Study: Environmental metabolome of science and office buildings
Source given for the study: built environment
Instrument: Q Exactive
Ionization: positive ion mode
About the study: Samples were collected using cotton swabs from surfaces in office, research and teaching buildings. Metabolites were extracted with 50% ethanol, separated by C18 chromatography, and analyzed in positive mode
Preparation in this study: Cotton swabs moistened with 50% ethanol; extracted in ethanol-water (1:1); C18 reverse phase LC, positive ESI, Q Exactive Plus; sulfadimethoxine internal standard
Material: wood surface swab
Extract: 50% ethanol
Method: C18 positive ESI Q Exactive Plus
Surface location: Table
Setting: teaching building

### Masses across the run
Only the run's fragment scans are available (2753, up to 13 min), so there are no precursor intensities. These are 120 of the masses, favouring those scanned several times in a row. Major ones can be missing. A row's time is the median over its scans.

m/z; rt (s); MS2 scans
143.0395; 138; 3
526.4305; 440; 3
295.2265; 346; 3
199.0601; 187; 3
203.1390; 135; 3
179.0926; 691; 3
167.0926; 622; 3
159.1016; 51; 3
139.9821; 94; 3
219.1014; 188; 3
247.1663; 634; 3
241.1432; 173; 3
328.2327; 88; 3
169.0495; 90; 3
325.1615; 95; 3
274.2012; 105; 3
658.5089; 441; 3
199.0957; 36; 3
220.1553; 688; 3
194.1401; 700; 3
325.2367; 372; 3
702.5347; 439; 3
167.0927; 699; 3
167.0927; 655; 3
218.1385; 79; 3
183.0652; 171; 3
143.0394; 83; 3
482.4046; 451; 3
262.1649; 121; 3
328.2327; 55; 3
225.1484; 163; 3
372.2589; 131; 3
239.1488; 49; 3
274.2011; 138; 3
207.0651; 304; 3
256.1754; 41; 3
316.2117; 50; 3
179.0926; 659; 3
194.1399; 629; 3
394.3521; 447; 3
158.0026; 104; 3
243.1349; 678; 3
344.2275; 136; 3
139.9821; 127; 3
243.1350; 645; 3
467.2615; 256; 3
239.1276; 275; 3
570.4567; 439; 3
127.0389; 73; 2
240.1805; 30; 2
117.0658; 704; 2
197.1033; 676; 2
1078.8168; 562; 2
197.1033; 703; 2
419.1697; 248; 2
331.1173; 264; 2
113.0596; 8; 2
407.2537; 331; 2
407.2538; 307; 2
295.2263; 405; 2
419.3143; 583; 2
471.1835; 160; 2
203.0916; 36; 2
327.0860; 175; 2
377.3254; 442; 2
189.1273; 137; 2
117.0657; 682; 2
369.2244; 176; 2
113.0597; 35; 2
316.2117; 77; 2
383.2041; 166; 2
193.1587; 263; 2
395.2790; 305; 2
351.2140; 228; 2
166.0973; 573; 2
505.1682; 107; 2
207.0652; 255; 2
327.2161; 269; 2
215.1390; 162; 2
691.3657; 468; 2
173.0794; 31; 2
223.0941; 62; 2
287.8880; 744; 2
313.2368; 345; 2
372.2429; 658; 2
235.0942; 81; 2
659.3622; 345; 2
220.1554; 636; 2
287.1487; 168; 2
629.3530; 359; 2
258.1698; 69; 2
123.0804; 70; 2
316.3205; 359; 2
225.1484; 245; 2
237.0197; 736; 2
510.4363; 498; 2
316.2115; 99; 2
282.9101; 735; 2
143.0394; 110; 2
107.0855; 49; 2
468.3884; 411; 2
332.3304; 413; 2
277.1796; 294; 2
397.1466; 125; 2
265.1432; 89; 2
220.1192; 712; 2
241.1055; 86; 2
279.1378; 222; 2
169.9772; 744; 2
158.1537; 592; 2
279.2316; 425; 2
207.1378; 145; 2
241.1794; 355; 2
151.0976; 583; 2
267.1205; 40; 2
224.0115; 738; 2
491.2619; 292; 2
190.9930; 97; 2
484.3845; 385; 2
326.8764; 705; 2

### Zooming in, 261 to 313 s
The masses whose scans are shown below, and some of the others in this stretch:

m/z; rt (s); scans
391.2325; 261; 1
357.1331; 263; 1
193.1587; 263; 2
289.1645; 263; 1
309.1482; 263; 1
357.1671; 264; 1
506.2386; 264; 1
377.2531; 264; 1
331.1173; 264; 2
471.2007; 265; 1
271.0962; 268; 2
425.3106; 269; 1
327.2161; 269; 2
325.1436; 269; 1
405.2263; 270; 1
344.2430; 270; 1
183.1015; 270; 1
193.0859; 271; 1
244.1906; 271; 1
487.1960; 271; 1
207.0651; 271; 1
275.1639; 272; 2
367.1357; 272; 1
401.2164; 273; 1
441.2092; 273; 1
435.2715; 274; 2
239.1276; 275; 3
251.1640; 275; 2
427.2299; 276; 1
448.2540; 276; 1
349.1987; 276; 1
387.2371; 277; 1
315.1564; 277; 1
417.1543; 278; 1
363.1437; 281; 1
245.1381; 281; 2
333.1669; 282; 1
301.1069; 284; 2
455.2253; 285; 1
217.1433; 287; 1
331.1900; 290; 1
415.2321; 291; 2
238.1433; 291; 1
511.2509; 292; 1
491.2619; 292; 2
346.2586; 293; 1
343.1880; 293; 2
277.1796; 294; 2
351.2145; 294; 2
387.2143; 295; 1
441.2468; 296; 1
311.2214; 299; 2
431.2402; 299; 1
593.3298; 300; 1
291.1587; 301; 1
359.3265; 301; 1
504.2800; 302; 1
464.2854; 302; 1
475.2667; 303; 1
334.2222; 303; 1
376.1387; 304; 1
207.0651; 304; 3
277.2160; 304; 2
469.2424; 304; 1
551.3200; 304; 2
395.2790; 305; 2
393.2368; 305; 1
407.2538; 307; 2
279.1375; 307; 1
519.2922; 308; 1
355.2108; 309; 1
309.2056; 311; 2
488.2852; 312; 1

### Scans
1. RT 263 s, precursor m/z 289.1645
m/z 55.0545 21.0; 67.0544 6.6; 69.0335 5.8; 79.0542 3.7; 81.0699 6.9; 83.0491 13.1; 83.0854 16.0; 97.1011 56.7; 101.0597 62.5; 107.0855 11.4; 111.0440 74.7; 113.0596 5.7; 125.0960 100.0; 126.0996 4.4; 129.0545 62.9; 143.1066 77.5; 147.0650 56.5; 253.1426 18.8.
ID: The ion is C14H25O6+.
Peaks:
253.1426 C14H21O4+
147.0650 C6H11O4+
143.1066 C8H15O2+
129.0545 C6H9O3+
125.0960 C8H13O+
113.0596 C6H9O2+
111.0440 C6H7O2+
107.0855 C8H11+
101.0597 C5H9O2+
97.1011 C7H13+
83.0854 C6H11+
83.0491 C5H7O+
81.0699 C6H9+
69.0335 C4H5O+
67.0544 C5H7+
55.0545 C4H7+

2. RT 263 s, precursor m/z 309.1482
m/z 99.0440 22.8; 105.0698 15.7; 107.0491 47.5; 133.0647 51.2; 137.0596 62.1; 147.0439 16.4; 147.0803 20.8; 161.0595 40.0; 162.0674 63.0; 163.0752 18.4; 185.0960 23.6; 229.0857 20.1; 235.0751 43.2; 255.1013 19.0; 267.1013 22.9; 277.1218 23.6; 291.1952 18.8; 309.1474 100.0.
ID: The ion is C20H21O3+.
Peaks:
309.1474 C20H21O3+ precursor
277.1218 C19H17O2+
267.1013 C17H15O3+
255.1013 C16H15O3+
235.0751 C16H11O2+
229.0857 C14H13O3+
185.0960 C13H13O+
163.0752 C10H11O2+
162.0674 C10H10O2+•
161.0595 C10H9O2+
147.0803 C10H11O+
147.0439 C9H7O2+
137.0596 C8H9O2+
133.0647 C9H9O+
107.0491 C7H7O+
105.0698 C8H9+
99.0440 C5H7O2+

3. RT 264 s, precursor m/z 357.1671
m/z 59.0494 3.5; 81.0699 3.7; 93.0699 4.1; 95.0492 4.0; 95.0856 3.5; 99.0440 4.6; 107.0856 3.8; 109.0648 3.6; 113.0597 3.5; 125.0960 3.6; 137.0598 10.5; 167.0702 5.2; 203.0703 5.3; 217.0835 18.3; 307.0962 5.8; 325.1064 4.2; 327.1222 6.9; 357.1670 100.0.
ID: Likely formula C19H26O5 ([M+Na]+, ion C19H26NaO5+).
Peaks:
357.1670 C19H26NaO5+ precursor
217.0835 C11H14NaO3+
203.0703 C12H11O3+
167.0702 C9H11O3+
137.0598 C8H9O2+
125.0960 C8H13O+
113.0597 C6H9O2+
109.0648 C7H9O+
107.0856 C8H11+
99.0440 C5H7O2+
95.0856 C7H11+
95.0492 C6H7O+
93.0699 C7H9+
81.0699 C6H9+
59.0494 C3H7O+

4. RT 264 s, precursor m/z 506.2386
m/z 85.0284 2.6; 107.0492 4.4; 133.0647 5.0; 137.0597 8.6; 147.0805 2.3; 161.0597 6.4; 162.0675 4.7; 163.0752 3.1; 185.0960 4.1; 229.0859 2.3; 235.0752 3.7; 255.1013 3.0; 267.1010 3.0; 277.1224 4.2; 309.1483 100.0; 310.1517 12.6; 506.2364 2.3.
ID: Likely formula C26H32O9 ([M+NH4]+, ion C26H36NO9+).
Peaks:
506.2364 C26H36NO9+ precursor
309.1483 C20H21O3+
277.1224 C19H17O2+
185.0960 C13H13O+
161.0597 C10H9O2+
137.0597 C8H9O2+
133.0647 C9H9O+
107.0492 C7H7O+

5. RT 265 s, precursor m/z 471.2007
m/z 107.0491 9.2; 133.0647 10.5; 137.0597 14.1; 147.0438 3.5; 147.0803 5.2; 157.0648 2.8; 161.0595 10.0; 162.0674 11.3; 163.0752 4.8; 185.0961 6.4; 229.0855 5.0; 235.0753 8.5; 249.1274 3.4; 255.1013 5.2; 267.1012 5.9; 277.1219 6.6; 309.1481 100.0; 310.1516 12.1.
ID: Ion formula probably C26H31O8+.
Peaks:
309.1481 C20H21O3+
277.1219 C19H17O2+
267.1012 C17H15O3+
255.1013 C16H15O3+
235.0753 C16H11O2+
229.0855 C14H13O3+
185.0961 C13H13O+
163.0752 C10H11O2+
162.0674 C10H10O2+•
161.0595 C10H9O2+
147.0803 C10H11O+
137.0597 C8H9O2+
133.0647 C9H9O+
107.0491 C7H7O+

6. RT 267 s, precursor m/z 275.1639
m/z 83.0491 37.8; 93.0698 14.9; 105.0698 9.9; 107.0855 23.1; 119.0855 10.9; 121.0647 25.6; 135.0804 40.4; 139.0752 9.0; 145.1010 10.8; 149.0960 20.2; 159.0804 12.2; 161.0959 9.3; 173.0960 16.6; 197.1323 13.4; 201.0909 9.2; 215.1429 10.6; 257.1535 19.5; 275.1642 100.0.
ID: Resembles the [M+H]+ spectrum of Rupestonic acid (C=C(C(=O)O)C1CCC(C)C2CC(=O)C(C)=C2C1, m/z 249.1485); the precursor differs by +C2H2. So [M+H]+ of C17H22O3. Treat the relationship as a lead only.
Peaks:
275.1642 C17H23O3+ precursor
257.1535 C17H21O2+
215.1429 C15H19O+
201.0909 C13H13O2+
197.1323 C15H17+
173.0960 C12H13O+
161.0959 C11H13O+
149.0960 C10H13O+
145.1010 C11H13+
135.0804 C9H11O+
121.0647 C8H9O+
119.0855 C9H11+
107.0855 C8H11+
105.0698 C8H9+
93.0698 C7H9+
83.0491 C5H7O+

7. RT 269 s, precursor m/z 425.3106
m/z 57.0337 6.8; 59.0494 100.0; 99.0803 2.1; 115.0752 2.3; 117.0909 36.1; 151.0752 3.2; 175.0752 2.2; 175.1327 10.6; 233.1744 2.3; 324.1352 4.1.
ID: C21H44O8, seen as [M+H]+. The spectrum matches PPG (7), CC(O)COC(C)COC(C)COC(C)COC(C)COC(C)COC(C)CO (MSI level 2). A positional isomer or stereoisomer could give the same spectrum. Compound class: Organic oxygen compounds > Organooxygen compounds.
Peaks:
233.1744 C12H25O4+
175.1327 C9H19O3+
117.0909 C6H13O2+
115.0752 C6H11O2+
99.0803 C6H11O+
59.0494 C3H7O+
57.0337 C3H5O+

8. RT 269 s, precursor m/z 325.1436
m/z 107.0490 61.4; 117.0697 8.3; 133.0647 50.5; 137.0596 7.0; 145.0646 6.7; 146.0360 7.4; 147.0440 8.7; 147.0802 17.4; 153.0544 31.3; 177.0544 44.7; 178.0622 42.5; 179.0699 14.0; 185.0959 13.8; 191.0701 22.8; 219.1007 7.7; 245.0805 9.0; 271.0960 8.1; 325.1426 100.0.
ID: The ion is C20H21O4+.
Peaks:
325.1426 C20H21O4+ precursor
271.0960 C16H15O4+
245.0805 C14H13O4+
219.1007 C13H15O3+
191.0701 C11H11O3+
185.0959 C13H13O+
179.0699 C10H11O3+
178.0622 C10H10O3+•
177.0544 C10H9O3+
153.0544 C8H9O3+
147.0802 C10H11O+
147.0440 C9H7O2+
146.0360 C9H6O2+•
145.0646 C10H9O+
137.0596 C8H9O2+
133.0647 C9H9O+
117.0697 C9H9+
107.0490 C7H7O+

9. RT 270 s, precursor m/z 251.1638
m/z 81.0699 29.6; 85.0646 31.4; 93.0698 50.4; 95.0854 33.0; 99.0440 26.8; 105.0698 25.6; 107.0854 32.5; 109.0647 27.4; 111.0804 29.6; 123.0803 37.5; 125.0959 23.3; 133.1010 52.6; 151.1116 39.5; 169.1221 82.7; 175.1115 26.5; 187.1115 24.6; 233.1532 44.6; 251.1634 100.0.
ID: The ion is C15H23O3+.
Peaks:
251.1634 C15H23O3+ precursor
233.1532 C15H21O2+
187.1115 C13H15O+
175.1115 C12H15O+
169.1221 C10H17O2+
151.1116 C10H15O+
133.1010 C10H13+
125.0959 C8H13O+
123.0803 C8H11O+
111.0804 C7H11O+
109.0647 C7H9O+
107.0854 C8H11+
105.0698 C8H9+
99.0440 C5H7O2+
95.0854 C7H11+
93.0698 C7H9+
85.0646 C5H9O+
81.0699 C6H9+

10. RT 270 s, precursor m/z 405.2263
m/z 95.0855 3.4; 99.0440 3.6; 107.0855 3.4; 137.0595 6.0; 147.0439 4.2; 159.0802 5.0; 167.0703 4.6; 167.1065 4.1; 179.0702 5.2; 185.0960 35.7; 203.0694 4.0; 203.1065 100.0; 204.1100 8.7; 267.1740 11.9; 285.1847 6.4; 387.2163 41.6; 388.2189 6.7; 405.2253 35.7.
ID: The ion is C23H33O6+.
Peaks:
405.2253 C23H33O6+ precursor
387.2163 C23H31O5+
285.1847 C19H25O2+
267.1740 C19H23O+
203.1065 C13H15O2+
185.0960 C13H13O+
179.0702 C10H11O3+
167.1065 C10H15O2+
167.0703 C9H11O3+
159.0802 C11H11O+
147.0439 C9H7O2+
137.0595 C8H9O2+

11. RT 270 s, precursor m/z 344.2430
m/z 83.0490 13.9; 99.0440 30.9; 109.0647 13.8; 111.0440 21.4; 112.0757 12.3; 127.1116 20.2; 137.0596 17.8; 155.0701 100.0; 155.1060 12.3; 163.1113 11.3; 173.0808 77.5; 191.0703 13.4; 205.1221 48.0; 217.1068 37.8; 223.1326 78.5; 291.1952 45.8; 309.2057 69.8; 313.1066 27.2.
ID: Likely formula C18H30O5 ([M+NH4]+, ion C18H34NO5+).
Peaks:
309.2057 C18H29O4+
291.1952 C18H27O3+
217.1068 C10H17O5+
173.0808 C8H13O4+
163.1113 C11H15O+
155.1060 C9H15O2+
155.0701 C8H11O3+
137.0596 C8H9O2+
127.1116 C8H15O+
111.0440 C6H7O2+
109.0647 C7H9O+
99.0440 C5H7O2+
83.0490 C5H7O+

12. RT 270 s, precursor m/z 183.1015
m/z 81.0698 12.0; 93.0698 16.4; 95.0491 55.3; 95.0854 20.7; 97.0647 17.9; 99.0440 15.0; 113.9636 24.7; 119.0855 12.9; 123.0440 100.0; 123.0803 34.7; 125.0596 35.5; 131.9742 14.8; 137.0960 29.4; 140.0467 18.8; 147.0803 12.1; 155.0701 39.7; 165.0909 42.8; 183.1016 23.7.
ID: The ion is C10H15O3+.
Peaks:
183.1016 C10H15O3+ precursor
165.0909 C10H13O2+
155.0701 C8H11O3+
147.0803 C10H11O+
140.0467 C7H8O3+•
137.0960 C9H13O+
125.0596 C7H9O2+
123.0803 C8H11O+
123.0440 C7H7O2+
119.0855 C9H11+
99.0440 C5H7O2+
97.0647 C6H9O+
95.0854 C7H11+
95.0491 C6H7O+
93.0698 C7H9+
81.0698 C6H9+

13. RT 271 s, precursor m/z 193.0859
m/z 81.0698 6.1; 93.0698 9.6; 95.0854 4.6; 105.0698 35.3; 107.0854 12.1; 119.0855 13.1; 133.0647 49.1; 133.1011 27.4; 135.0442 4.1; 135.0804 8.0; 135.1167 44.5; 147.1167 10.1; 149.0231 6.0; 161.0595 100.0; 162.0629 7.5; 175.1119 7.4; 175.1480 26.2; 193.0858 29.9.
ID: The ion is C11H13O3+.
Peaks:
193.0858 C11H13O3+ precursor
161.0595 C10H9O2+
149.0231 C8H5O3+
135.0804 C9H11O+
135.0442 C8H7O2+
133.0647 C9H9O+
119.0855 C9H11+
107.0854 C8H11+
105.0698 C8H9+
95.0854 C7H11+
93.0698 C7H9+
81.0698 C6H9+

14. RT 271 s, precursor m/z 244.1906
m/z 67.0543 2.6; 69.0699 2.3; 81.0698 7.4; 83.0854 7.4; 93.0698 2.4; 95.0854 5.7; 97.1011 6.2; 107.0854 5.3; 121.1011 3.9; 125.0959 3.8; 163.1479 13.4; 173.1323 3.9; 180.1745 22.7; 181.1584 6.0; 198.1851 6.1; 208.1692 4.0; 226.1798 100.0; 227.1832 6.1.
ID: Likely formula C13H25NO3 ([M+H]+, ion C13H26NO3+). Class: Fatty Acyls.
Possible structures for C13H25NO3 [M+H]+ (probability):
13-amino-13-oxotridecanoic acid, NC(=O)CCCCCCCCCCCC(=O)O (in silico) 0.21
not listed 0.79
Peaks:
226.1798 C13H24NO2+
208.1692 C13H22NO+
198.1851 C12H24NO+
181.1584 C12H21O+
180.1745 C12H22N+
163.1479 C12H19+
107.0854 C8H11+
97.1011 C7H13+
95.0854 C7H11+
83.0854 C6H11+
81.0698 C6H9+

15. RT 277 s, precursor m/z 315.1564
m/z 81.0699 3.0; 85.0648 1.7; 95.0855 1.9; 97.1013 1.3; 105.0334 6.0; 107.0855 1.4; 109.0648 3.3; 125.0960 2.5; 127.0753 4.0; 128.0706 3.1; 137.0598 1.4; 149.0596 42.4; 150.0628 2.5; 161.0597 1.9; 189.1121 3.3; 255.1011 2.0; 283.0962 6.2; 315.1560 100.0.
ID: Ion formula probably C17H24NaO4+. Another ion of the same compound would help confirm this.
Peaks:
315.1560 C17H24NaO4+ precursor
189.1121 C9H17O4+
161.0597 C10H9O2+
149.0596 C9H9O2+
127.0753 C7H11O2+
125.0960 C8H13O+
109.0648 C7H9O+
105.0334 C7H5O+
95.0855 C7H11+
85.0648 C5H9O+
81.0699 C6H9+

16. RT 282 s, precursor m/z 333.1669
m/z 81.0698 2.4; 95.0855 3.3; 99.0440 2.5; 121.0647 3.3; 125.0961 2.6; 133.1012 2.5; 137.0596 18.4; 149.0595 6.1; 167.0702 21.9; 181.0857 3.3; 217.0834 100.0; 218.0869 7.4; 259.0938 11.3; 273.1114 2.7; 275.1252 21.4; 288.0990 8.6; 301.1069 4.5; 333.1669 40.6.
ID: Likely formula C17H26O5 ([M+Na]+, ion C17H26NaO5+).
Peaks:
333.1669 C17H26NaO5+ precursor
275.1252 C14H20NaO4+
259.0938 C13H16NaO4+
217.0834 C11H14NaO3+
167.0702 C9H11O3+
149.0595 C9H9O2+
137.0596 C8H9O2+

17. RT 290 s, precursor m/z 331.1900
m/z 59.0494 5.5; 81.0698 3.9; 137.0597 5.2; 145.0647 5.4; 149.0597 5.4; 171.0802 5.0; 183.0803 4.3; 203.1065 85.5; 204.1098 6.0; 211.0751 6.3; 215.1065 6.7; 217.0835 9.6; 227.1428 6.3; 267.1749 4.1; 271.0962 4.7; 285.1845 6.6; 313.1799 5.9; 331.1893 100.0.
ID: The ion is C20H27O4+.
Peaks:
331.1893 C20H27O4+ precursor
313.1799 C20H25O3+
285.1845 C19H25O2+
267.1749 C19H23O+
227.1428 C16H19O+
215.1065 C14H15O2+
203.1065 C13H15O2+
183.0803 C13H11O+
171.0802 C12H11O+
149.0597 C9H9O2+
145.0647 C10H9O+
137.0597 C8H9O2+
81.0698 C6H9+
59.0494 C3H7O+

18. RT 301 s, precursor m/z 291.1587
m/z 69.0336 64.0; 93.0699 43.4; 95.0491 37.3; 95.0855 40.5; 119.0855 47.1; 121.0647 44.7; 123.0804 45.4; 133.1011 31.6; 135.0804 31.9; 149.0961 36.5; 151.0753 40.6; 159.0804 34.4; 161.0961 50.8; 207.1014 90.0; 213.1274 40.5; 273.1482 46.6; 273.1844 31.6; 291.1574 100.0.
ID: The ion is C17H23O4+.
Peaks:
291.1574 C17H23O4+ precursor
273.1482 C17H21O3+
213.1274 C15H17O+
207.1014 C12H15O3+
161.0961 C11H13O+
159.0804 C11H11O+
151.0753 C9H11O2+
149.0961 C10H13O+
135.0804 C9H11O+
133.1011 C10H13+
123.0804 C8H11O+
121.0647 C8H9O+
119.0855 C9H11+
95.0855 C7H11+
95.0491 C6H7O+
93.0699 C7H9+
69.0336 C4H5O+

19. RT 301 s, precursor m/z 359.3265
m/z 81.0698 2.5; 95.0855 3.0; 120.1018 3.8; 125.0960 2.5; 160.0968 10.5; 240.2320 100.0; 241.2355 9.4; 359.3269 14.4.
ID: Likely CCCCCCCCCCCC(=O)NCCC[N+](C)(C)CC(O)CO or a close isomer (C20H43N2O3, [M]+). Class: Fatty Acyls.
Peaks:
359.3269 C20H43N2O3+ precursor
240.2320 C15H30NO+
160.0968 C7H14NO3+

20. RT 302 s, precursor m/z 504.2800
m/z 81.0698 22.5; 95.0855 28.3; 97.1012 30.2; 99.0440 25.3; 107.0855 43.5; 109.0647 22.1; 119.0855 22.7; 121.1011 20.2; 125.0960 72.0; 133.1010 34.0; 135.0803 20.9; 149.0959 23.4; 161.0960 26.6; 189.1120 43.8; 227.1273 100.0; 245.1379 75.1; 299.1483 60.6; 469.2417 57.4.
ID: Likely formula C24H38O10 ([M+NH4]+, ion C24H42NO10+). This scan alone may not settle the call.
Peaks:
469.2417 C24H37O9+
299.1483 C15H23O6+
245.1379 C12H21O5+
227.1273 C12H19O4+
189.1120 C9H17O4+
161.0960 C11H13O+
149.0959 C10H13O+
135.0803 C9H11O+
133.1010 C10H13+
125.0960 C8H13O+
121.1011 C9H13+
119.0855 C9H11+
109.0647 C7H9O+
107.0855 C8H11+
99.0440 C5H7O2+
97.1012 C7H13+
95.0855 C7H11+
81.0698 C6H9+

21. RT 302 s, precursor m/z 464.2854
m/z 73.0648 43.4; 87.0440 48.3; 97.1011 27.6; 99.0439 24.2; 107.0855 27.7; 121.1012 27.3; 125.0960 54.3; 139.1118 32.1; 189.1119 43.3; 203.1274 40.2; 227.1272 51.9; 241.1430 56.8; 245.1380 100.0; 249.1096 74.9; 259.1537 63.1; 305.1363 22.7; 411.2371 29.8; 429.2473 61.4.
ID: Ion formula probably C22H42NO9+.
Peaks:
429.2473 C22H37O8+
411.2371 C22H35O7+
259.1537 C13H23O5+
245.1380 C12H21O5+
241.1430 C13H21O4+
227.1272 C12H19O4+
203.1274 C10H19O4+
189.1119 C9H17O4+
139.1118 C9H15O+
125.0960 C8H13O+
121.1012 C9H13+
107.0855 C8H11+
99.0439 C5H7O2+
97.1011 C7H13+
87.0440 C4H7O2+
73.0648 C4H9O+

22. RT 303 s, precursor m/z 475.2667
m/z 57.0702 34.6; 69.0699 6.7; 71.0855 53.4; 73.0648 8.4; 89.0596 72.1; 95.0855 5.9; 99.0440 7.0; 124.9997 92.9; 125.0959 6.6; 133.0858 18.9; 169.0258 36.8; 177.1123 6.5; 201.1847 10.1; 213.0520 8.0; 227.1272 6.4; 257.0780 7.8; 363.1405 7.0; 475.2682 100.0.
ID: Likely formula C20H43O10P ([M+H]+, ion C20H44O10P+). This scan alone may not settle the call.
Peaks:
475.2682 C20H44O10P+ precursor
363.1405 C12H28O10P+
257.0780 C8H18O7P+
227.1272 C12H19O4+
213.0520 C6H14O6P+
201.1847 C12H25O2+
177.1123 C8H17O4+
169.0258 C4H10O5P+
133.0858 C6H13O3+
125.0959 C8H13O+
124.9997 C2H6O4P+
99.0440 C5H7O2+
95.0855 C7H11+
89.0596 C4H9O2+
73.0648 C4H9O+
71.0855 C5H11+
69.0699 C5H9+
57.0702 C4H9+

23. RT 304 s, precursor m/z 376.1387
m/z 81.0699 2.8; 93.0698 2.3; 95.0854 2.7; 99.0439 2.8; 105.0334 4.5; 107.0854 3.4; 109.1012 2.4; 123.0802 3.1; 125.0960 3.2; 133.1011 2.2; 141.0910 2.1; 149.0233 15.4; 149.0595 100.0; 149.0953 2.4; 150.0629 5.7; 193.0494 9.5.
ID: Likely formula C19H18O7 ([M+NH4]+, ion C19H22NO7+). Class: Benzene and substituted derivatives.
Peaks:
193.0494 C10H9O4+
149.0595 C9H9O2+
149.0233 C8H5O3+
105.0334 C7H5O+

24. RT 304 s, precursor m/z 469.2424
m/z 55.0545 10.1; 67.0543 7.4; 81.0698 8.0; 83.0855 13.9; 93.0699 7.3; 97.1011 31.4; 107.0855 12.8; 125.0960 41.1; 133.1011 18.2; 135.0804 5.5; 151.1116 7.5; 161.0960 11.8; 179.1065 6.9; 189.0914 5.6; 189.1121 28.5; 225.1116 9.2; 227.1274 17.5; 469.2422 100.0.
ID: Elutes with scan 20, and together they fit one molecule, C24H38O10, as [M+NH4]+ there and [M+H-H2O]+ here. Without that clue: Ion formula probably C22H38NaO9+.
Peaks:
469.2422 C22H38NaO9+ precursor
227.1274 C12H19O4+
225.1116 C12H17O4+
189.1121 C9H17O4+
189.0914 C12H13O2+
179.1065 C11H15O2+
161.0960 C11H13O+
151.1116 C10H15O+
135.0804 C9H11O+
133.1011 C10H13+
125.0960 C8H13O+
107.0855 C8H11+
97.1011 C7H13+
93.0699 C7H9+
83.0855 C6H11+
81.0698 C6H9+
67.0543 C5H7+
55.0545 C4H7+

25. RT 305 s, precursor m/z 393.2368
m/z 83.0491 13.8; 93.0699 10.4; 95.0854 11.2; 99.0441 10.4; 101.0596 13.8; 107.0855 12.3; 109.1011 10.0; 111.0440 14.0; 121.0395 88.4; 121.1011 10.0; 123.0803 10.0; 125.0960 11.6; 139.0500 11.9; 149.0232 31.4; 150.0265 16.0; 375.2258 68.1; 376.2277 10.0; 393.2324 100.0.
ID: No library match. No confident formula. Mass differences fit H2O to 375.2258. By mass alone: 139.0500 C6H7N2O2+, 125.0960 C8H13O+, 123.0803 C8H11O+, 121.1011 C9H13+, 111.0440 C6H7O2+, 109.1011 C8H13+, 107.0855 C8H11+, 101.0596 C5H9O2+, 99.0441 C5H7O2+, 95.0854 C7H11+, 93.0699 C7H9+, 83.0491 C5H7O+.

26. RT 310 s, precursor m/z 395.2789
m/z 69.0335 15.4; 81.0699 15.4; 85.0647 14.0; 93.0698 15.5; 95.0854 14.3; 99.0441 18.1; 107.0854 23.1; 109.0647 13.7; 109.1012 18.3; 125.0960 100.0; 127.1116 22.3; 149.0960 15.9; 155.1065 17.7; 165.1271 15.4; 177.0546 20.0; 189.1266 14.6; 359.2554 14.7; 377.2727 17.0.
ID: Likely formula C23H38O5 ([M+H]+, ion C23H39O5+). This scan alone may not settle the call.
Peaks:
189.1266 C13H17O+
177.0546 C10H9O3+
165.1271 C11H17O+
155.1065 C9H15O2+
149.0960 C10H13O+
127.1116 C8H15O+
125.0960 C8H13O+
109.1012 C8H13+
109.0647 C7H9O+
107.0854 C8H11+
99.0441 C5H7O2+
95.0854 C7H11+
93.0698 C7H9+
85.0647 C5H9O+
81.0699 C6H9+
69.0335 C4H5O+

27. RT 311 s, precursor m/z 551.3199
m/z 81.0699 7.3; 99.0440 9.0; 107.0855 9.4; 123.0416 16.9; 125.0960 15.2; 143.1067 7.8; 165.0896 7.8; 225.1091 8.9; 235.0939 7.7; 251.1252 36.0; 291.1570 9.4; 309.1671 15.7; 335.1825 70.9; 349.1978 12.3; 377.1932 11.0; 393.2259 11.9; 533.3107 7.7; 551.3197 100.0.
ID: Ion formula probably C28H48NaO9+.
Peaks:
551.3197 C28H48NaO9+ precursor
377.1932 C19H30NaO6+
349.1978 C18H30NaO5+
335.1825 C17H28NaO5+
309.1671 C15H26NaO5+
291.1570 C15H24NaO4+
251.1252 C12H20NaO4+
235.0939 C11H16NaO4+
225.1091 C10H18NaO4+
143.1067 C8H15O2+
125.0960 C8H13O+
123.0416 C5H8NaO2+
107.0855 C8H11+
99.0440 C5H7O2+
81.0699 C6H9+

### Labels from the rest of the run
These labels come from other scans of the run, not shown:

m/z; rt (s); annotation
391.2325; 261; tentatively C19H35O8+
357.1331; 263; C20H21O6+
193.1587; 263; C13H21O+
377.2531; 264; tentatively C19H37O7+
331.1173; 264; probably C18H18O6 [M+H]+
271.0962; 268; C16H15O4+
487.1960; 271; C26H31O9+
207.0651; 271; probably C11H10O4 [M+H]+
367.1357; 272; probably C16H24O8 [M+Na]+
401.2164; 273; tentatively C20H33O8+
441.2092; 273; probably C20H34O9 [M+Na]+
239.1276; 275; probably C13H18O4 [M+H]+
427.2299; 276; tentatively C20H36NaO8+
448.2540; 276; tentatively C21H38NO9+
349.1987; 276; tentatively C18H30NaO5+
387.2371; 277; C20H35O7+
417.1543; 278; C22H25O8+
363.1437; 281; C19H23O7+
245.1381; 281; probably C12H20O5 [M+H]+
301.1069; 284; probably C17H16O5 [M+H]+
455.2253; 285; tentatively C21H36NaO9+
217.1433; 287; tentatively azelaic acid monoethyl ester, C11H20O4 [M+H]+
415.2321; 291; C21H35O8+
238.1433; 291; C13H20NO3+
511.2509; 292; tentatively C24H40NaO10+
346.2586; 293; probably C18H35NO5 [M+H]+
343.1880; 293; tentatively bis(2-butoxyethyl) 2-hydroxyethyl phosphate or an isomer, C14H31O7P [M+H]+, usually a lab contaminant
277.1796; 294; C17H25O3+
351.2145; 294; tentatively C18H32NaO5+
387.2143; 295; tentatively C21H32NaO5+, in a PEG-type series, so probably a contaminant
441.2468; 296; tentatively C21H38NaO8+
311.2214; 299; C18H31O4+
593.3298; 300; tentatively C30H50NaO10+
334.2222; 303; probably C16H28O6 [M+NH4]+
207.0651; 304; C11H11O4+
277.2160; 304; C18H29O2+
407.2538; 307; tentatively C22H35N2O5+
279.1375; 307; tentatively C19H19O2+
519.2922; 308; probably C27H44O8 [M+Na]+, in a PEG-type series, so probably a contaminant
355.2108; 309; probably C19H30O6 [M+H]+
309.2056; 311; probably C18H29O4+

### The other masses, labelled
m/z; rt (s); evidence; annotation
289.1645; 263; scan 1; C14H25O6+
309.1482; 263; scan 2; C20H21O3+
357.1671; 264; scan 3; probably C19H26O5 [M+Na]+
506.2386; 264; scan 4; probably C26H32O9 [M+NH4]+
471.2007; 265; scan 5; tentatively C26H31O8+
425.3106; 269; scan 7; putatively PPG (7), C21H44O8 [M+H]+, usually a lab contaminant
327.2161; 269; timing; probably [M+H]+ of the molecule that gives 344.2430 (C18H30O5)
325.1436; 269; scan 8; C20H21O4+
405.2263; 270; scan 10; C23H33O6+
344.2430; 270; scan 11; probably C18H30O5 [M+NH4]+
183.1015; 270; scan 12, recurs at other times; C10H15O3+ (perhaps background, or a peak's tail)
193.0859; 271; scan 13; C11H13O3+
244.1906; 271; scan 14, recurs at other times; probably C13H25NO3 [M+H]+ (perhaps background, or a peak's tail)
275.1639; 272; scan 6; probably C17H22O3 [M+H]+
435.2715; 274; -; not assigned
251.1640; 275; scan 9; C15H23O3+
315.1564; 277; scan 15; tentatively C17H24NaO4+
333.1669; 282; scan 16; probably C17H26O5 [M+Na]+
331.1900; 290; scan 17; C20H27O4+
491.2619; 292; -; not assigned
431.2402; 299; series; probably an ethoxylated polymer, one of a series 44.026 Da apart in neutral mass
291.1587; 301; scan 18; C17H23O4+
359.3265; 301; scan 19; likely CCCCCCCCCCCC(=O)NCCC[N+](C)(C)CC(O)CO or an isomer, C20H43N2O3 [M]+, usually a lab contaminant
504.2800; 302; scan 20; probably C24H38O10 [M+NH4]+
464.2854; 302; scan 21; tentatively C22H42NO9+
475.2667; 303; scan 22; probably C20H43O10P [M+H]+, in a PEG-type series, so probably a contaminant
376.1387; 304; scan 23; probably C19H18O7 [M+NH4]+
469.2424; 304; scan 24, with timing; tentatively C22H38NaO9+, though it may just be [M+H-H2O]+ of the molecule that gives 504.2800 (C24H38O10)
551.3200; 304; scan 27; tentatively C28H48NaO9+
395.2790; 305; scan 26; probably C23H38O5 [M+H]+
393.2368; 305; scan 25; not assigned
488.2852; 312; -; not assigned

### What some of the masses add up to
- At 270 s, 2 masses probably come from one molecule, C18H30O5: 344.2430 [M+NH4]+ and 327.2161 [M+H]+.